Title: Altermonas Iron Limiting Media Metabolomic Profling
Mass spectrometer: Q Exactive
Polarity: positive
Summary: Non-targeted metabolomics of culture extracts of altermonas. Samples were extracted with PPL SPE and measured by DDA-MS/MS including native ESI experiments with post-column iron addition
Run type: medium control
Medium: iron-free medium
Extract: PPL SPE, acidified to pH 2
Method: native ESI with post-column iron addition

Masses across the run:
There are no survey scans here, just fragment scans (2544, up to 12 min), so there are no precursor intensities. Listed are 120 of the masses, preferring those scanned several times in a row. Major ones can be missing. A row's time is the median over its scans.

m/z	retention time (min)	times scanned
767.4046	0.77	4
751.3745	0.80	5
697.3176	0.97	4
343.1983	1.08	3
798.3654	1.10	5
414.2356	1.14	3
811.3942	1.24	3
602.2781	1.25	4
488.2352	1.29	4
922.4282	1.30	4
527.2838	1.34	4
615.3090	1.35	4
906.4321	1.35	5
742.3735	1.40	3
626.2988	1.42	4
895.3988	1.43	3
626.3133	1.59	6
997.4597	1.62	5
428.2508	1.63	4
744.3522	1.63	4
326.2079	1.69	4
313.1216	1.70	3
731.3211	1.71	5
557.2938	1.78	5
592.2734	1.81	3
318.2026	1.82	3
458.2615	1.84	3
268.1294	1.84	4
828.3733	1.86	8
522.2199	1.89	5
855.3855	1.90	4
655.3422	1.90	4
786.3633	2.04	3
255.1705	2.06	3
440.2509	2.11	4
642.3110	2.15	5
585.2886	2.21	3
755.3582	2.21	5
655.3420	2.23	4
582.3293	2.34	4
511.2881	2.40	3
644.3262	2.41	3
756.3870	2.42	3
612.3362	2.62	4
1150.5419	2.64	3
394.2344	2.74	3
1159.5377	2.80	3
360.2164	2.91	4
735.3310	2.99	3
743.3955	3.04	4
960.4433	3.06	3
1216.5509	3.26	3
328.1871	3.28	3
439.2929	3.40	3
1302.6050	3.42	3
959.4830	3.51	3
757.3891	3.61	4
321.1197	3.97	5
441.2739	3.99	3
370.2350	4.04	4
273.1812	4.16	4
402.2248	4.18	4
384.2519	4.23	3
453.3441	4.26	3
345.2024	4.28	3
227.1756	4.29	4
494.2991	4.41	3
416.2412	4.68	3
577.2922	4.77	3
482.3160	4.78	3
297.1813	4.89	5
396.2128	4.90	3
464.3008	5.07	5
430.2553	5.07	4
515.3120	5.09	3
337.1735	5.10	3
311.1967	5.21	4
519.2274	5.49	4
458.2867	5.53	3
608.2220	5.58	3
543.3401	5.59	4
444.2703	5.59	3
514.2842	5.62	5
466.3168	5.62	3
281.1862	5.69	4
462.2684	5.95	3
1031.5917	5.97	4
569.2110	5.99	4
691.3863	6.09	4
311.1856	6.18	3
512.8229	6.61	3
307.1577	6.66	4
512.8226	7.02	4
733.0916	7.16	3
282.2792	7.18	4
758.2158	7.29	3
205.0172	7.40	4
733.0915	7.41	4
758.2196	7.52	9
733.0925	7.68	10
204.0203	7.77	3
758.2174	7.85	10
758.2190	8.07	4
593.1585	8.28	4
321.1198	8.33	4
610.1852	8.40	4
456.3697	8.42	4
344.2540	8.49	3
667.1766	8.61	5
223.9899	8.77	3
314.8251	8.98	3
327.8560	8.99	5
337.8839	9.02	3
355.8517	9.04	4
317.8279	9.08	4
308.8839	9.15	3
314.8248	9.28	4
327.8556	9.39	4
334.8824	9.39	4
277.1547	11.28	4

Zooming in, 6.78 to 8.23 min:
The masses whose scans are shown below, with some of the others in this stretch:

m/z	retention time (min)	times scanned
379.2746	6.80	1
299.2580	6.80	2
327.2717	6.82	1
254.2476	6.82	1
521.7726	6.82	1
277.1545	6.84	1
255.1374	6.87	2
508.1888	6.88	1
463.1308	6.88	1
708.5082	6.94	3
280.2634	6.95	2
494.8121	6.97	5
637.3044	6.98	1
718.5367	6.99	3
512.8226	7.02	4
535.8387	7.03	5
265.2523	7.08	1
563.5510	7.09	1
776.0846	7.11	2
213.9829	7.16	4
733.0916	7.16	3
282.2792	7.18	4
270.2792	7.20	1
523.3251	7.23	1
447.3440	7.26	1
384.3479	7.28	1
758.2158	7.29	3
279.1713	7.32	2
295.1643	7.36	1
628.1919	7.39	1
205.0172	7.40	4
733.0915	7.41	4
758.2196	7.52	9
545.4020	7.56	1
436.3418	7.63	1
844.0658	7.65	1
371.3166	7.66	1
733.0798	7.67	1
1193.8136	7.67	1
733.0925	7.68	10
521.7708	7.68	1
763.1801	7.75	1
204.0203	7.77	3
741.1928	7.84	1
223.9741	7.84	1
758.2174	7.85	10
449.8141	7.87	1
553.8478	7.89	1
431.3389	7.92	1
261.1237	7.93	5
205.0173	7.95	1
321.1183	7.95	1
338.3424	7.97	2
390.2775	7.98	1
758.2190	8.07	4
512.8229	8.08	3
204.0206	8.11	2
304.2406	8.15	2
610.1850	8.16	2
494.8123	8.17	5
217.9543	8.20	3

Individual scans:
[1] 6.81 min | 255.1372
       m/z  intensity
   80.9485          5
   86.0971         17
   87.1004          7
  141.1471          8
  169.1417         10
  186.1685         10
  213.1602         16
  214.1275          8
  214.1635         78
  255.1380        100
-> Fragments with one fitting formula: 86.0971 C5H12N+. Often a marker: 86.0971 (leucine or isoleucine immonium); isomers are possible.

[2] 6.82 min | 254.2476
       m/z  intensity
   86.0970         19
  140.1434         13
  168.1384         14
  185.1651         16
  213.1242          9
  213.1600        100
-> Tentative composition C16H32NO+. This spectrum alone may not be enough to confirm it. Much of the strong signal is not assigned to this ion.

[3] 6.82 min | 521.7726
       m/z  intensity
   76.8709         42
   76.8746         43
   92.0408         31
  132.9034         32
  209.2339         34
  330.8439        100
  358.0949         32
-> Likely inorganic or metal-containing ion. (p = 0.65)

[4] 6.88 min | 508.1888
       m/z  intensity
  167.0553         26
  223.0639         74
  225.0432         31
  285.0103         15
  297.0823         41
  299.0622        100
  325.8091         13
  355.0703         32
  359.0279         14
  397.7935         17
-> Likely siloxane background ion. (p = 0.95)

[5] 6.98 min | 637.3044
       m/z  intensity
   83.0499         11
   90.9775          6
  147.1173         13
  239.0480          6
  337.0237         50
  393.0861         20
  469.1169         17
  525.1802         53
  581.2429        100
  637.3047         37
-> Tentatively CC(C)(C)c1ccc(OP2(=O)OCC3(CO2)COP(=O)(Oc2ccc(C(C)(C)C)cc2C(C)(C)C)OC3)c(C(C)(C)C)c1 (C33H50O8P2, [M+H]+). (p = 0.65). Class: Organic phosphoric acids and derivatives.
Chance of each structure for C33H50O8P2 [M+H]+: CC(C)(C)c1ccc(OP2(=O)OCC3(CO2)COP(=O)(Oc2ccc(C(C)(C)C)cc2C(C)(C)C)OC3)c(C(C)(C)C)c1: 0.65; something else: 0.35
Fragment ions: 83.0499 C5H7O+; 147.1173 C11H15+; 239.0480 C11H12O4P+; 337.0237 C11H15O8P2+; 393.0861 C15H23O8P2+; 469.1169 C21H27O8P2+ (C12H24 lost); 525.1802 C25H35O8P2+ (C8H16 lost); 581.2429 C29H43O8P2+ (C4H8 lost); 637.3047 precursor

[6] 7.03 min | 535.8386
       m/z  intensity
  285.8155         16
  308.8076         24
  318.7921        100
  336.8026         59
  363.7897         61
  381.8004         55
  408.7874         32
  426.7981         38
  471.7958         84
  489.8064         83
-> Likely inorganic or metal-containing ion. (p = 0.80)

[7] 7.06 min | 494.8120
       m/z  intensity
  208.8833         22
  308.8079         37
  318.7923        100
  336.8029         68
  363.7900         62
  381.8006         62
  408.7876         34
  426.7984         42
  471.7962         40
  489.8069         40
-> Likely inorganic or metal-containing ion. (p = 0.80)

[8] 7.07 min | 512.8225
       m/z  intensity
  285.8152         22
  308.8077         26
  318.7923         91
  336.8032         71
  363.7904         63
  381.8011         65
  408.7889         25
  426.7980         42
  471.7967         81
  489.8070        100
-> Likely inorganic or metal-containing ion. (p = 0.80)

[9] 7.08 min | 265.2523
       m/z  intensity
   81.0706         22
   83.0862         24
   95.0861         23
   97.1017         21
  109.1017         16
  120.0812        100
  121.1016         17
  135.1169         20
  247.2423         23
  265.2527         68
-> Neutral losses: H2O to 247.2423. Fragments with one fitting formula: 135.1169 C10H15+, 121.1016 C9H13+, 109.1017 C8H13+, 97.1017 C7H13+, 95.0861 C7H11+, 83.0862 C6H11+, 81.0706 C6H9+.

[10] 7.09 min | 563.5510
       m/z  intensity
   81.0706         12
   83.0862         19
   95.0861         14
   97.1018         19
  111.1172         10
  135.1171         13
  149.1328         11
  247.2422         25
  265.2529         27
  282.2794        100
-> The ion is C36H71N2O2+. (p = 1.00). Class: Fatty Acyls.
Fragment ions: 81.0706 C6H9+; 83.0862 C6H11+; 95.0861 C7H11+; 97.1018 C7H13+; 111.1172 C8H15+; 135.1171 C10H15+; 149.1328 C11H17+; 247.2422 C18H31+; 265.2529 C18H33O+; 282.2794 C18H36NO+

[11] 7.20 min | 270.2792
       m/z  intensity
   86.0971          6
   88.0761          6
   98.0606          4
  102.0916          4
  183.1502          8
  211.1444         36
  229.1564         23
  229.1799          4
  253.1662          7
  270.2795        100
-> Tentative composition C17H36NO+.

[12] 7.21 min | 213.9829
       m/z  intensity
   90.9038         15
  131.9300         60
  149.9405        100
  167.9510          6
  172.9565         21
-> Likely inorganic or metal-containing ion. (p = 0.80)

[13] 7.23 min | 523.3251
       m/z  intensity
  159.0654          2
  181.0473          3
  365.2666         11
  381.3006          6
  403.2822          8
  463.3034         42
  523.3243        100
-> Ion C27H48NaO8+, likely [M+Na]+ of C27H48O8; structure open. (p = 1.00).
Fragment ions: 159.0654 C7H11O4+; 181.0473 C7H10NaO4+; 365.2666 C20H38NaO4+ (C7H10O4 lost); 381.3006 C23H41O4+ (C4H7NaO4 lost); 403.2822 C23H40NaO4+ (C4H8O4 lost); 463.3034 C25H44NaO6+ (C2H4O2 lost); 523.3243 precursor

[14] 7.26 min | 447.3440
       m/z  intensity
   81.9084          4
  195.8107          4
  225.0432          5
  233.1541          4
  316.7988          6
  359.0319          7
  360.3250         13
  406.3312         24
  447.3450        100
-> Candidate ion formulas, none certain: C23H47N2O6+, score 0.22.

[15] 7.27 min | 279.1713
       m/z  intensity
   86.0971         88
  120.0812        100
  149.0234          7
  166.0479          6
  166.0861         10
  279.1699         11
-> [M+H]+ of C15H22N2O3; probably H-Leu-Phe-OH, CC(C)CC(N)C(=O)NC(Cc1ccccc1)C(=O)O or a near isomer. (p = 0.74). Class: Carboxylic acids and derivatives.
Chance of each structure for C15H22N2O3 [M+H]+: H-Leu-Phe-OH, CC(C)CC(N)C(=O)NC(Cc1ccccc1)C(=O)O: 0.31; H-Ile-Phe, CCC(C)C(N)C(=O)NC(Cc1ccccc1)C(=O)O: 0.06; something else: 0.63
Fragment ions: 86.0971 C5H12N+ (C10H11NO3 lost); 120.0812 C8H10N+ (C7H13NO3 lost); 149.0234 C8H5O3+ (C7H18N2 lost); 166.0861 C9H12NO2+ (C6H11NO lost); 279.1699 precursor

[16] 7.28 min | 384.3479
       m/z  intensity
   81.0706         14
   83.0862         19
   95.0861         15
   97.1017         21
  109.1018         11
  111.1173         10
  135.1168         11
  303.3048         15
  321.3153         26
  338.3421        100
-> Ion C23H46NO3+, likely [M+H]+ of C23H45NO3; structure open. (p = 0.98).
Chance of each structure for C23H45NO3 [M+H]+: 23-amino-23-oxotricosanoic acid, NC(=O)CCCCCCCCCCCCCCCCCCCCCC(=O)O: 0.14; something else: 0.86
Fragment ions: 81.0706 C6H9+; 83.0862 C6H11+; 95.0861 C7H11+; 97.1017 C7H13+; 109.1018 C8H13+; 111.1173 C8H15+; 135.1168 C10H15+; 303.3048 C22H39+; 321.3153 C22H41O+ (CH5NO2 lost); 338.3421 C22H44NO+ (CH2O2 lost)

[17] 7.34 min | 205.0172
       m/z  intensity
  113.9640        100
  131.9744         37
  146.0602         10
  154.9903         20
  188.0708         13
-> Likely inorganic or metal-containing ion. (p = 0.80)

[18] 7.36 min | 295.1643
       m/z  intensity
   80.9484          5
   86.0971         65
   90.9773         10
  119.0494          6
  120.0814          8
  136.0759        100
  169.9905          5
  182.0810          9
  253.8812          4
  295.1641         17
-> [M+H]+ of C15H22N2O4; probably Ile-Tyr, CCC(C)C(N)C(=O)NC(Cc1ccc(O)cc1)C(=O)O or a near isomer. (p = 0.74). Class: Carboxylic acids and derivatives.
Fragment ions: 86.0971 C5H12N+; 119.0494 C8H7O+ (C7H16N2O3 lost); 120.0814 C8H10N+ (C7H13NO4 lost); 136.0759 C8H10NO+ (C7H13NO3 lost); 182.0810 C9H12NO3+ (C6H11NO lost); 295.1641 precursor

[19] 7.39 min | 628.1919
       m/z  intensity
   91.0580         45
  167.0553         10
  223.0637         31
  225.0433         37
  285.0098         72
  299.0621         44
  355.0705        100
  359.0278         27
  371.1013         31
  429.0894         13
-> Likely siloxane background ion. (p = 0.95)

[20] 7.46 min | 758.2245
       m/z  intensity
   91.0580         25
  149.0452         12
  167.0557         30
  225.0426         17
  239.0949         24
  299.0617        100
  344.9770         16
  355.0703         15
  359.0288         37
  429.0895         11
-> Likely siloxane background ion. (p = 0.95)

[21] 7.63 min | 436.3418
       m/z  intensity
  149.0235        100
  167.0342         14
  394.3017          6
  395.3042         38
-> The ion is C26H46NO4+. (p = 0.97). Class: Benzene and substituted derivatives.
Fragment ions: 149.0235 C8H5O3+; 167.0342 C8H7O4+; 395.3042 C23H41NO4+•

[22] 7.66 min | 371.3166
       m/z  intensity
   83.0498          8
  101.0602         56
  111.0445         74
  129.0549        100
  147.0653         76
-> Putatively Di(2-ethylhexyl) adipate (C22H42O4, [M+H]+): CCCCC(CC)COC(=O)CCCCC(=O)OCC(CC)CCCC. Belongs to Fatty Acyls.
Fragment ions: 83.0498 C5H7O+; 101.0602 C5H9O2+; 111.0445 C6H7O2+; 129.0549 C6H9O3+; 147.0653 C6H11O4+

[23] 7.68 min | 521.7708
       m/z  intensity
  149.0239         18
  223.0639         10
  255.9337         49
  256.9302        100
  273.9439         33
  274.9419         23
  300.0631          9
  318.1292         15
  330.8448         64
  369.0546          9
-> Likely inorganic or metal-containing ion. (p = 0.80)

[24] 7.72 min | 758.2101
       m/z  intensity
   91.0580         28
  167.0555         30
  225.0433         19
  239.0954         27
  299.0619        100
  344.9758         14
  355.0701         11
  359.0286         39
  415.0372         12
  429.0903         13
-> Likely siloxane background ion. (p = 0.95)

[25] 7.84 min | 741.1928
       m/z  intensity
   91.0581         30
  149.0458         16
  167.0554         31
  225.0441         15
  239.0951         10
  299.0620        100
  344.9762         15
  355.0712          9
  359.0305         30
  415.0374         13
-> Likely siloxane background ion. (p = 0.95)

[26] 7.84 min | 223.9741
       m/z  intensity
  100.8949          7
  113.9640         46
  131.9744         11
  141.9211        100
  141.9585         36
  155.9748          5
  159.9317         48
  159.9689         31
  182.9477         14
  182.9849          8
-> Likely inorganic or metal-containing ion. (p = 0.80)

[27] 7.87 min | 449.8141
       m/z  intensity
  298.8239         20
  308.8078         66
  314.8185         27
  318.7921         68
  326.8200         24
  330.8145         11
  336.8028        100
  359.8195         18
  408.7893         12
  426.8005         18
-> Likely inorganic or metal-containing ion. (p = 0.80)

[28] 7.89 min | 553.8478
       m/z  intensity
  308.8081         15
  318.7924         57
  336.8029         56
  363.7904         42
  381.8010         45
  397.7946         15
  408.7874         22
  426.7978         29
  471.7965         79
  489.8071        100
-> Likely inorganic or metal-containing ion. (p = 0.80)

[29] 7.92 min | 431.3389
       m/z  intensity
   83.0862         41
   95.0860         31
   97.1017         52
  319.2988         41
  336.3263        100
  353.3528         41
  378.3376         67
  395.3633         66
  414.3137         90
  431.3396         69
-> C25H43N4O2+ fits the precursor's mass; [M+H]+ of C25H42N4O2. Structure not assigned.
Fragment ions: 83.0862 C6H11+; 95.0860 C7H11+; 97.1017 C7H13+; 336.3263 C22H42NO+ (C3HN3O lost); 378.3376 C22H42N4O+•; 414.3137 C25H40N3O2+ (NH3 lost); 431.3396 precursor

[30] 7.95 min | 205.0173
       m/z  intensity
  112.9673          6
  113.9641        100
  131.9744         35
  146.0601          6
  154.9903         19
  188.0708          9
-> Likely inorganic or metal-containing ion. (p = 0.80)

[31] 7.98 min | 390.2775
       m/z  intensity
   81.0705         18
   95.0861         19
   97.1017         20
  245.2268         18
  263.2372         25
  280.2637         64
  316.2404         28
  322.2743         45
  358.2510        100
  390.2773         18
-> Ion C21H41ClNO3+, likely [M+H]+ of C21H40ClNO3; structure open. (p = 0.84).
Fragment ions: 81.0705 C6H9+; 95.0861 C7H11+; 97.1017 C7H13+; 245.2268 C18H29+; 263.2372 C18H31O+; 280.2637 C18H34NO+ (C3H7ClO2 lost); 316.2404 C18H35ClNO+ (C3H6O2 lost); 322.2743 C20H36NO2+; 358.2510 C20H37ClNO2+ (CH4O lost); 390.2773 precursor

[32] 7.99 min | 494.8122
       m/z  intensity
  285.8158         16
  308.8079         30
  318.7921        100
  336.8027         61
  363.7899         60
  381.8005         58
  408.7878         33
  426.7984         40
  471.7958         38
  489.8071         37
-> Likely inorganic or metal-containing ion. (p = 0.80)

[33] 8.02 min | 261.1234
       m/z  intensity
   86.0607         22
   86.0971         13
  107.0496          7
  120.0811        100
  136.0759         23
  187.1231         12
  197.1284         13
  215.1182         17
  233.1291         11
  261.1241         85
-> [M+H]+ of C14H16N2O3; probably cyclo(-L-Phe-D-6-Hyp), O=C1C(Cc2ccccc2)N=C(O)C2(O)CCCN12 or a near isomer. (p = 0.71). Class: Carboxylic acids and derivatives.
Fragment ions: 86.0607 C4H8NO+ (C10H9NO2 lost); 86.0971 C5H12N+ (C9H5NO3 lost); 107.0496 C7H7O+ (C7H10N2O2 lost); 120.0811 C8H10N+ (C6H7NO3 lost); 136.0759 C8H10NO+ (C6H7NO2 lost); 187.1231 C12H15N2+ (C2H2O3 lost); 215.1182 C13H15N2O+ (CH2O2 lost); 233.1291 C13H17N2O2+ (CO lost); 261.1241 precursor

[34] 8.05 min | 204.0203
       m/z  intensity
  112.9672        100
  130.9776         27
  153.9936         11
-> Likely inorganic or metal-containing ion. (p = 0.80)

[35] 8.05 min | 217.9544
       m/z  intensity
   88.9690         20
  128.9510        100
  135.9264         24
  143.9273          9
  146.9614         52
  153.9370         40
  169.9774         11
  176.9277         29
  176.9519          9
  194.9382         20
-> Likely inorganic or metal-containing ion. (p = 0.80)

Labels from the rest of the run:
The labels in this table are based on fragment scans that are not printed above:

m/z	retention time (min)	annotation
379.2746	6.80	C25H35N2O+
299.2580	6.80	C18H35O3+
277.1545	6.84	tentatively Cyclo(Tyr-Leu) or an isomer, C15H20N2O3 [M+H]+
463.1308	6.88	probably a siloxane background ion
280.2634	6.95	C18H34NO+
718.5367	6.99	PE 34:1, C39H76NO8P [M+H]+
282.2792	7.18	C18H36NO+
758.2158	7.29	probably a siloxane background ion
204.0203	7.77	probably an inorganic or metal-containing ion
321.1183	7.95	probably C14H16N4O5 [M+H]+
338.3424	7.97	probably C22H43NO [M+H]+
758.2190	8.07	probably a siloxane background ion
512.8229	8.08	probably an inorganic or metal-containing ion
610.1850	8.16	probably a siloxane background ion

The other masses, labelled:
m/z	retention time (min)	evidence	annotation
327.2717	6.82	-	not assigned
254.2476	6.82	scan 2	tentatively C16H32NO+ (the spectrum may be mixed)
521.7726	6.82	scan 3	probably an inorganic or metal-containing ion
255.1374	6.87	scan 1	not assigned
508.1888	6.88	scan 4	probably a siloxane background ion
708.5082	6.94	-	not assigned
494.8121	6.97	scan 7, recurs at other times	probably an inorganic or metal-containing ion (perhaps background, or a peak's tail)
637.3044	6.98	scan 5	tentatively CC(C)(C)c1ccc(OP2(=O)OCC3(CO2)COP(=O)(Oc2ccc(C(C)(C)C)cc2C(C)(C)C)OC3)c(C(C)(C)C)c1, C33H50O8P2 [M+H]+, usually a lab contaminant
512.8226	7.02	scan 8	probably an inorganic or metal-containing ion
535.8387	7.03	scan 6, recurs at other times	probably an inorganic or metal-containing ion (perhaps background, or a peak's tail)
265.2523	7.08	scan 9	not assigned
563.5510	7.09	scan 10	C36H71N2O2+
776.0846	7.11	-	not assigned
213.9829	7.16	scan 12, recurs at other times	probably an inorganic or metal-containing ion (perhaps background, or a peak's tail)
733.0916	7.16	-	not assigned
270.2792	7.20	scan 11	tentatively C17H36NO+
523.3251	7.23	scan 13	probably C27H48O8 [M+Na]+
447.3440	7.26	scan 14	not assigned
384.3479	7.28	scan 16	probably C23H45NO3 [M+H]+
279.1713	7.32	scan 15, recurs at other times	likely H-Leu-Phe-OH or an isomer, C15H22N2O3 [M+H]+ (perhaps background, or a peak's tail)
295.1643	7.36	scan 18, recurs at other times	likely Ile-Tyr or an isomer, C15H22N2O4 [M+H]+ (perhaps background, or a peak's tail)
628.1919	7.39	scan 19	probably a siloxane background ion
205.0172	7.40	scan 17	probably an inorganic or metal-containing ion
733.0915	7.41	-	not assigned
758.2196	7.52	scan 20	probably a siloxane background ion
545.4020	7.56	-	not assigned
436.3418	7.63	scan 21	C26H46NO4+
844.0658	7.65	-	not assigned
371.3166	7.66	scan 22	putatively Di(2-ethylhexyl) adipate, C22H42O4 [M+H]+, usually a lab contaminant
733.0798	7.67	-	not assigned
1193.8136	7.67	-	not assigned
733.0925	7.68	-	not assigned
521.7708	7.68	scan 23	probably an inorganic or metal-containing ion
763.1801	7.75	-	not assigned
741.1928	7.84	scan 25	probably a siloxane background ion
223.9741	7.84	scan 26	probably an inorganic or metal-containing ion
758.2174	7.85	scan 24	probably a siloxane background ion
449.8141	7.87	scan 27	probably an inorganic or metal-containing ion
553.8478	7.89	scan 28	probably an inorganic or metal-containing ion
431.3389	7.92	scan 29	probably C25H42N4O2 [M+H]+
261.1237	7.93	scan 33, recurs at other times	likely cyclo(-L-Phe-D-6-Hyp) or an isomer, C14H16N2O3 [M+H]+ (perhaps background, or a peak's tail)
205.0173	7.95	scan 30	probably an inorganic or metal-containing ion
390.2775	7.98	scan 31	probably C21H40ClNO3 [M+H]+
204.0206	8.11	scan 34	probably an inorganic or metal-containing ion
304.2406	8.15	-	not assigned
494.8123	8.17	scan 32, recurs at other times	probably an inorganic or metal-containing ion (perhaps background, or a peak's tail)
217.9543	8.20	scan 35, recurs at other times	probably an inorganic or metal-containing ion (perhaps background, or a peak's tail)